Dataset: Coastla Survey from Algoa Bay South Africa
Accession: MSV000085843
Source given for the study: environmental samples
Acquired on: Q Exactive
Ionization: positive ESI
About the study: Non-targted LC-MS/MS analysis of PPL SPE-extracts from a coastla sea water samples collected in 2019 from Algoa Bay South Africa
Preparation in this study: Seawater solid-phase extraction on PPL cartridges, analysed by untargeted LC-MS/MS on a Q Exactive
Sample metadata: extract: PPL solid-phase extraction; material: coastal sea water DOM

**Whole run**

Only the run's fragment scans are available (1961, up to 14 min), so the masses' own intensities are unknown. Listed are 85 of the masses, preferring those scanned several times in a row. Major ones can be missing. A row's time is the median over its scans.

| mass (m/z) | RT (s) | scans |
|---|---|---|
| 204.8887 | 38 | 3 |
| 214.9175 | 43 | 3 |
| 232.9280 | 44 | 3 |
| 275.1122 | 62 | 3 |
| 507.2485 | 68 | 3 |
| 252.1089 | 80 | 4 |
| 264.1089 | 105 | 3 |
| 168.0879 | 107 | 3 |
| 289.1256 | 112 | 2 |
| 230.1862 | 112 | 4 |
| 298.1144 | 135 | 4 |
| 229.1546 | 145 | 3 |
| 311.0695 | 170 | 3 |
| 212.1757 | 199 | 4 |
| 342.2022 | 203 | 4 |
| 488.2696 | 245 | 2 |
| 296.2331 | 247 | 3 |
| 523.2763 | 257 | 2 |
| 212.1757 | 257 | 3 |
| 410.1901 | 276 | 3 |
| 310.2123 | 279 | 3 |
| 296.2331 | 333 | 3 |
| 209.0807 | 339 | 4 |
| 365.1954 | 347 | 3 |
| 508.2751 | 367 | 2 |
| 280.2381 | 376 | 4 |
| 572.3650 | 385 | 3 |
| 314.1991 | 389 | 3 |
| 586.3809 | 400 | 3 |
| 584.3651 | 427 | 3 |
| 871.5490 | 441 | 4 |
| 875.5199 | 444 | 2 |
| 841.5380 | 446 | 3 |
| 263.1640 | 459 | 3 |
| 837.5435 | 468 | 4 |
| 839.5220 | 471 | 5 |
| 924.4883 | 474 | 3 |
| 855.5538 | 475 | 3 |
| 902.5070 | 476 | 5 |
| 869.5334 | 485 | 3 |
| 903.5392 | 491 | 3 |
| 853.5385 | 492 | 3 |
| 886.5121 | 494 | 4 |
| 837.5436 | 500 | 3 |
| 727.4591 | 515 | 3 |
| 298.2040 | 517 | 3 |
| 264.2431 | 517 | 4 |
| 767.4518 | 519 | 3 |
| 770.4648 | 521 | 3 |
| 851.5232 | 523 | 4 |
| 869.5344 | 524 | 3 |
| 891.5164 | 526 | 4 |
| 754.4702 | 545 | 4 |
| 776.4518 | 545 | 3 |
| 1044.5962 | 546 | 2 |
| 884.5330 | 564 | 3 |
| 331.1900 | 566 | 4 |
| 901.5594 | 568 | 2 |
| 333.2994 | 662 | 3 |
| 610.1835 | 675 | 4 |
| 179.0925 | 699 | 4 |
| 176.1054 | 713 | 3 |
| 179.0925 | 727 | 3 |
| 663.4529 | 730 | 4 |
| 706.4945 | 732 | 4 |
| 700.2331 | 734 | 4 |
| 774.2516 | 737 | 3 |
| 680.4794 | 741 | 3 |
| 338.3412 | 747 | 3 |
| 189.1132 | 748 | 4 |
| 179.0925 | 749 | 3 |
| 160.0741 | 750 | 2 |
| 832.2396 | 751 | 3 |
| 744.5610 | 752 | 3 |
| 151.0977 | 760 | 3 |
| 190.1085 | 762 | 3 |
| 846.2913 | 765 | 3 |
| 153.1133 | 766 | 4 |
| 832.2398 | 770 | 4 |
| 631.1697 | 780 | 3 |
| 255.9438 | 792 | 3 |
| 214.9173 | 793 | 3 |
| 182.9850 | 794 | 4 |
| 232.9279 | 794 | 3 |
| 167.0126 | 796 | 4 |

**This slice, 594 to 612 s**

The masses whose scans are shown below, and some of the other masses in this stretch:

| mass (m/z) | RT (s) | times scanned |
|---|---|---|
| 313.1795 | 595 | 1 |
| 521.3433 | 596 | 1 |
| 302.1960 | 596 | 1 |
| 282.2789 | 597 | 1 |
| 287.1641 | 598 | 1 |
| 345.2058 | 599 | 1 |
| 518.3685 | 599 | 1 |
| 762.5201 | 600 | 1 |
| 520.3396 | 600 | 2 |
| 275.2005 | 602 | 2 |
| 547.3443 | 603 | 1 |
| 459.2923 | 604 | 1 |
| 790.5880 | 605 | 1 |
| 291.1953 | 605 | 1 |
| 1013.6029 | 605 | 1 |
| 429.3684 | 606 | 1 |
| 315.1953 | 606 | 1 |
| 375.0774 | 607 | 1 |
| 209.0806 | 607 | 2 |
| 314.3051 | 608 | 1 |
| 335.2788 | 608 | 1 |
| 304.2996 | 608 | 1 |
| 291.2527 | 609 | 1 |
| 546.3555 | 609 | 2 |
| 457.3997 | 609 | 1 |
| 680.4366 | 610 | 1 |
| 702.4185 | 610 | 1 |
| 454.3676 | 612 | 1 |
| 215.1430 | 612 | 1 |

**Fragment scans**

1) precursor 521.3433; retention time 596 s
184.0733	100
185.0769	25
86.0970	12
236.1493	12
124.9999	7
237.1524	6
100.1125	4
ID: The ion is C26H51NO7P+. (p = 0.93) Likely class: Glycerophospholipids. What was isolated is the M+1 isotope of that ion.

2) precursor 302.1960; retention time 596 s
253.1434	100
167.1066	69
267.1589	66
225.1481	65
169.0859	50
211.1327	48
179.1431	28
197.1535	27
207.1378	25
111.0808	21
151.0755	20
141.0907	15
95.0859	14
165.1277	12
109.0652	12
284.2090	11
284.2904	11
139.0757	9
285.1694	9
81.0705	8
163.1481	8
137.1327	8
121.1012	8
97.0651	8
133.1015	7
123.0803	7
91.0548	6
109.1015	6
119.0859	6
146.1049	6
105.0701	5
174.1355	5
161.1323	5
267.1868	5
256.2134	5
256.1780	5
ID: C15H28NO5+; most likely C15H24O5 as [M+NH4]+. No structure assigned. (p = 0.99)

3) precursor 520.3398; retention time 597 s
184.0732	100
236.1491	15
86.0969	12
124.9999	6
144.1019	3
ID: Likely the lipid LPC 18:2 (C26H50NO7P, [M+H]+). (p = 0.81)

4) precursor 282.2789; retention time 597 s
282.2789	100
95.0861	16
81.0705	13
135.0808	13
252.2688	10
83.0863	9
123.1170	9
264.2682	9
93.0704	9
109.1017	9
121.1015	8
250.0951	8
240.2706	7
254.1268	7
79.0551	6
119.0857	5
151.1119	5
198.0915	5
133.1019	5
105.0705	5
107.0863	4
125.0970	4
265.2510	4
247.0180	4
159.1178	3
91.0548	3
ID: Fragment formulas: 264.2682 C18H34N+, 252.2688 C17H34N+, 123.1170 C9H15+, 95.0861 C7H11+, 83.0863 C6H11+, 81.0705 C6H9+. The ion is C18H36NO+. (p = 0.99)

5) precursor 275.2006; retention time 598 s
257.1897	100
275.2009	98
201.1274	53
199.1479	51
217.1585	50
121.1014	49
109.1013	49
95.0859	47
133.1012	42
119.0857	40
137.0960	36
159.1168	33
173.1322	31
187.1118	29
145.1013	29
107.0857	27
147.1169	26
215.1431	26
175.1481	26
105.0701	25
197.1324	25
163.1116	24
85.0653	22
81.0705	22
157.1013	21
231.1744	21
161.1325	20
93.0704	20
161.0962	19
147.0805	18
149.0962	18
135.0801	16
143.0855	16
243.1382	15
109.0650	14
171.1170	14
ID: Fragments: 257.1897 C18H25O+, 201.1274 C14H17O+. The ion is C18H27O2+. (p = 1.00)

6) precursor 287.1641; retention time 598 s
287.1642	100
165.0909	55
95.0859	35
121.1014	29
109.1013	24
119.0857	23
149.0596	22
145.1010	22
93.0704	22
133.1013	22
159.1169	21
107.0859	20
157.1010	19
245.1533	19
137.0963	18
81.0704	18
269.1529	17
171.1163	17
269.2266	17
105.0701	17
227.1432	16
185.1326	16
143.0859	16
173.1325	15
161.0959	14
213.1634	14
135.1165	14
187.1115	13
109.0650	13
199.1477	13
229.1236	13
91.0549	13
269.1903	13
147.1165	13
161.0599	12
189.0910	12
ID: The ion is C18H23O3+. (p = 0.99)

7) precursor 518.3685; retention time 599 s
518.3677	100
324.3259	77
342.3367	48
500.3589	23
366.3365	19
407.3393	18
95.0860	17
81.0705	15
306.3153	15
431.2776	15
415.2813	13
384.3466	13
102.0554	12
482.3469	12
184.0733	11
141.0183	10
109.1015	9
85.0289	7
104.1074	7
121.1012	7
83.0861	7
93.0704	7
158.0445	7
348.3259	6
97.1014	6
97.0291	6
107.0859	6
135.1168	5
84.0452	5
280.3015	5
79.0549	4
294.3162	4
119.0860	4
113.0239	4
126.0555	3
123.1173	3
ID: Tentative composition C27H52NO8+. (p = 0.76)

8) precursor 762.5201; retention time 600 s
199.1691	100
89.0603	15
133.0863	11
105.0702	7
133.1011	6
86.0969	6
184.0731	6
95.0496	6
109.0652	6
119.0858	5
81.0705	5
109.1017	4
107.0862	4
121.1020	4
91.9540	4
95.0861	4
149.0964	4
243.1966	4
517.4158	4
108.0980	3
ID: Fragments with one fitting formula: 133.1011 C10H13+, 133.0863 C6H13O3+, 105.0702 C8H9+, 89.0603 C4H9O2+, 86.0969 C5H12N+.

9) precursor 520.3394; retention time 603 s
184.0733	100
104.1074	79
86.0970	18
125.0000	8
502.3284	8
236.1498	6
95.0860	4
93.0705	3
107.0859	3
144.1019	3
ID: Assigned ions: 184.0733 C5H15NO4P+, 104.1074 C5H14NO+. [M+H]+ of LPC 18:2, C26H50NO7P (rule-based lipid annotation).

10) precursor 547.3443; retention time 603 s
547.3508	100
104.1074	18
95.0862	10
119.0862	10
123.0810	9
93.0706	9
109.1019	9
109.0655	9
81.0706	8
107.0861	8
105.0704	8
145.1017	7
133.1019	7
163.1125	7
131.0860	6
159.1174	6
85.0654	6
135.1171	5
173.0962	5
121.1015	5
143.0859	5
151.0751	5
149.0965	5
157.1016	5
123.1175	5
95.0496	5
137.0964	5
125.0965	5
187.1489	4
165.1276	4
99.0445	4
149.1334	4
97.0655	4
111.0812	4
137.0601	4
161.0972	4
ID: Fragments with one fitting formula: 123.0810 C8H11O+, 119.0862 C9H11+, 104.1074 C5H14NO+, 95.0862 C7H11+, 93.0706 C7H9+.

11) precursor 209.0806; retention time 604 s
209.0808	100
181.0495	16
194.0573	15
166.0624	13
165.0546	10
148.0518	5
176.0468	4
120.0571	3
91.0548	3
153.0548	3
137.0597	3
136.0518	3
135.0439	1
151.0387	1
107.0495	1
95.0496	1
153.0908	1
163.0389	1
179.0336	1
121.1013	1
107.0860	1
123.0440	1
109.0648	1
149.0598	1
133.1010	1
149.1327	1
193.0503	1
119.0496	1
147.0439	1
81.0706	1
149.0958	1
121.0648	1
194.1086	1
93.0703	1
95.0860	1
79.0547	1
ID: The ion is C11H13O4+. (p = 1.00)

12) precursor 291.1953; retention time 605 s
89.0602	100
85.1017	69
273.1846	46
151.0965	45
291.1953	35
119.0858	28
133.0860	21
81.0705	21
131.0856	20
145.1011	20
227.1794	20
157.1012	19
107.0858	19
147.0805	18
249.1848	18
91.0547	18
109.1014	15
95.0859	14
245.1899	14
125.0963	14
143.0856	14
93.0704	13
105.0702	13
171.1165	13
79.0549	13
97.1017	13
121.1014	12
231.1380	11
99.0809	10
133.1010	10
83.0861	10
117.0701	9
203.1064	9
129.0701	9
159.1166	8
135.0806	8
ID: Fragments: 273.1846 C18H25O2+, 85.1017 C6H13+. C18H27O3+; most likely C18H26O3 as [M+H]+. No structure assigned. (p = 0.88)

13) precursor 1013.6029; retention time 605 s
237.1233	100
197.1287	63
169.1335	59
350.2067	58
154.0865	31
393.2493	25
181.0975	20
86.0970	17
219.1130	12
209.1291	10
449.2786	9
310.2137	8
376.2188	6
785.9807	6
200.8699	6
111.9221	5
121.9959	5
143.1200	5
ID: Fragments with one fitting formula: 154.0865 C8H12NO2+, 86.0970 C5H12N+.

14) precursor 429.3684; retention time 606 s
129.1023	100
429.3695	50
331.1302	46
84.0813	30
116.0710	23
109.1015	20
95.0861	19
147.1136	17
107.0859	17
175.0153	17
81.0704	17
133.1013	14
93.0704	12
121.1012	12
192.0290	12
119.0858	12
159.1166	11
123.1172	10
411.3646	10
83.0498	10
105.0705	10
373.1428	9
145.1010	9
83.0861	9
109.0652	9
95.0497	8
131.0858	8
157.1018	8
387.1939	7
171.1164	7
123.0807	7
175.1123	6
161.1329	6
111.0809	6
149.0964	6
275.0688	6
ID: Fragments: 129.1023 C6H13N2O+, 84.0813 C5H10N+. Tentative composition C24H49N2O4+. (p = 0.77)

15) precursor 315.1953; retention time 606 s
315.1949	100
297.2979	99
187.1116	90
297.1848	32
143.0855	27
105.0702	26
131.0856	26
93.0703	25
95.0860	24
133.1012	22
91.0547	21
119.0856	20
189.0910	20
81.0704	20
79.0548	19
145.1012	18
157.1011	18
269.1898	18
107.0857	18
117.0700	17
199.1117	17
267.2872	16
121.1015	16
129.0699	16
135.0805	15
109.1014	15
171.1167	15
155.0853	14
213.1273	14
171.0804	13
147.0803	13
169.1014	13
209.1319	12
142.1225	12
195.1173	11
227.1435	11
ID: The ion is C20H27O3+. (p = 1.00).
Candidates for C20H28O4 [M+H-H2O]+, with the chance of each: 6% CC(C)c1ccc2c(c1)C(OO)CC1C(C)(C(=O)O)CCCC21C; 4% CC(C)(O)c1ccc2c(c1)C(O)CC1C(C)(C(=O)O)CCCC21C; 90% not listed

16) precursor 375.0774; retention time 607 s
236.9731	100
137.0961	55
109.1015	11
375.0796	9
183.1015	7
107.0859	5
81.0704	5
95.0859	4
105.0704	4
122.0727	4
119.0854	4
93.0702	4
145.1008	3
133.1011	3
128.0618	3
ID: Tentative formulas, best first: C18H17Cl2N4O+, score 0.27. Fragments with one fitting formula: 137.0961 C9H13O+, 109.1015 C8H13+, 107.0859 C8H11+.

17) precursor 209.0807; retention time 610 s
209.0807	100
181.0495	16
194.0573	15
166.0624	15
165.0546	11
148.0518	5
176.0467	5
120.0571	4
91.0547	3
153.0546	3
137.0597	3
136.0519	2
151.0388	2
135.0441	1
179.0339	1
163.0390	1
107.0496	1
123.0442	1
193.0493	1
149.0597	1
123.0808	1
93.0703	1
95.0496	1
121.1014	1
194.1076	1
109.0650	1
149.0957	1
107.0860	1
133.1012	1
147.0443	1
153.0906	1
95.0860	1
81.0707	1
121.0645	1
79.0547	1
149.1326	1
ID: Peaks explained: 181.0495 C9H9O4+, 165.0546 C9H9O3+. The ion is C11H13O4+. (p = 1.00)

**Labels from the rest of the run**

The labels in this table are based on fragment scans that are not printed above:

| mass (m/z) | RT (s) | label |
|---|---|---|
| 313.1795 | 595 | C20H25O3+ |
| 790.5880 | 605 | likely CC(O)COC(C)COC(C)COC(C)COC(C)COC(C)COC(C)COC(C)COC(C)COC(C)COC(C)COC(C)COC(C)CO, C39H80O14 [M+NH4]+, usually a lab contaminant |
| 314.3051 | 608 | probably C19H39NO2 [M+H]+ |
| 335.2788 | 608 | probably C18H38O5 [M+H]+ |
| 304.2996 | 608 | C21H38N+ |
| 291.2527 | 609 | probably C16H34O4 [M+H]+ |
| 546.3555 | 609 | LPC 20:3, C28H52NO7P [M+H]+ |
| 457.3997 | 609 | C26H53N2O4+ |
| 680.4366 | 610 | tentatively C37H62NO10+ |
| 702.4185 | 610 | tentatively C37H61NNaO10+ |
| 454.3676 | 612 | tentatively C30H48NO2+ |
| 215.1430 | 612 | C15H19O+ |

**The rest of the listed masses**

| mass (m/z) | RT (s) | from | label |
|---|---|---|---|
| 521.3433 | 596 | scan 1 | perhaps an isotope peak of C26H51NO7P+ |
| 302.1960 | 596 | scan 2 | probably C15H24O5 [M+NH4]+ |
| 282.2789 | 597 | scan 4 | C18H36NO+ |
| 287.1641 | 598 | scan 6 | C18H23O3+ |
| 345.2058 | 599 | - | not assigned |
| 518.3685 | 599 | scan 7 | tentatively C27H52NO8+ |
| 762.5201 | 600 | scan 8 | not assigned |
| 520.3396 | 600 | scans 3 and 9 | likely LPC 18:2, C26H50NO7P [M+H]+ |
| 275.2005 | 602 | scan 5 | C18H27O2+ |
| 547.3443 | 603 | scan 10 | not assigned |
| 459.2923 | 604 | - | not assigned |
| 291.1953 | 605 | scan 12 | probably C18H26O3 [M+H]+ |
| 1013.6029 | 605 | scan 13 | not assigned |
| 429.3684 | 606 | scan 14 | tentatively C24H49N2O4+ |
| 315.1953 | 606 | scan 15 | C20H27O3+ |
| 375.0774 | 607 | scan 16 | not assigned |
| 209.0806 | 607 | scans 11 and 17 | C11H13O4+ |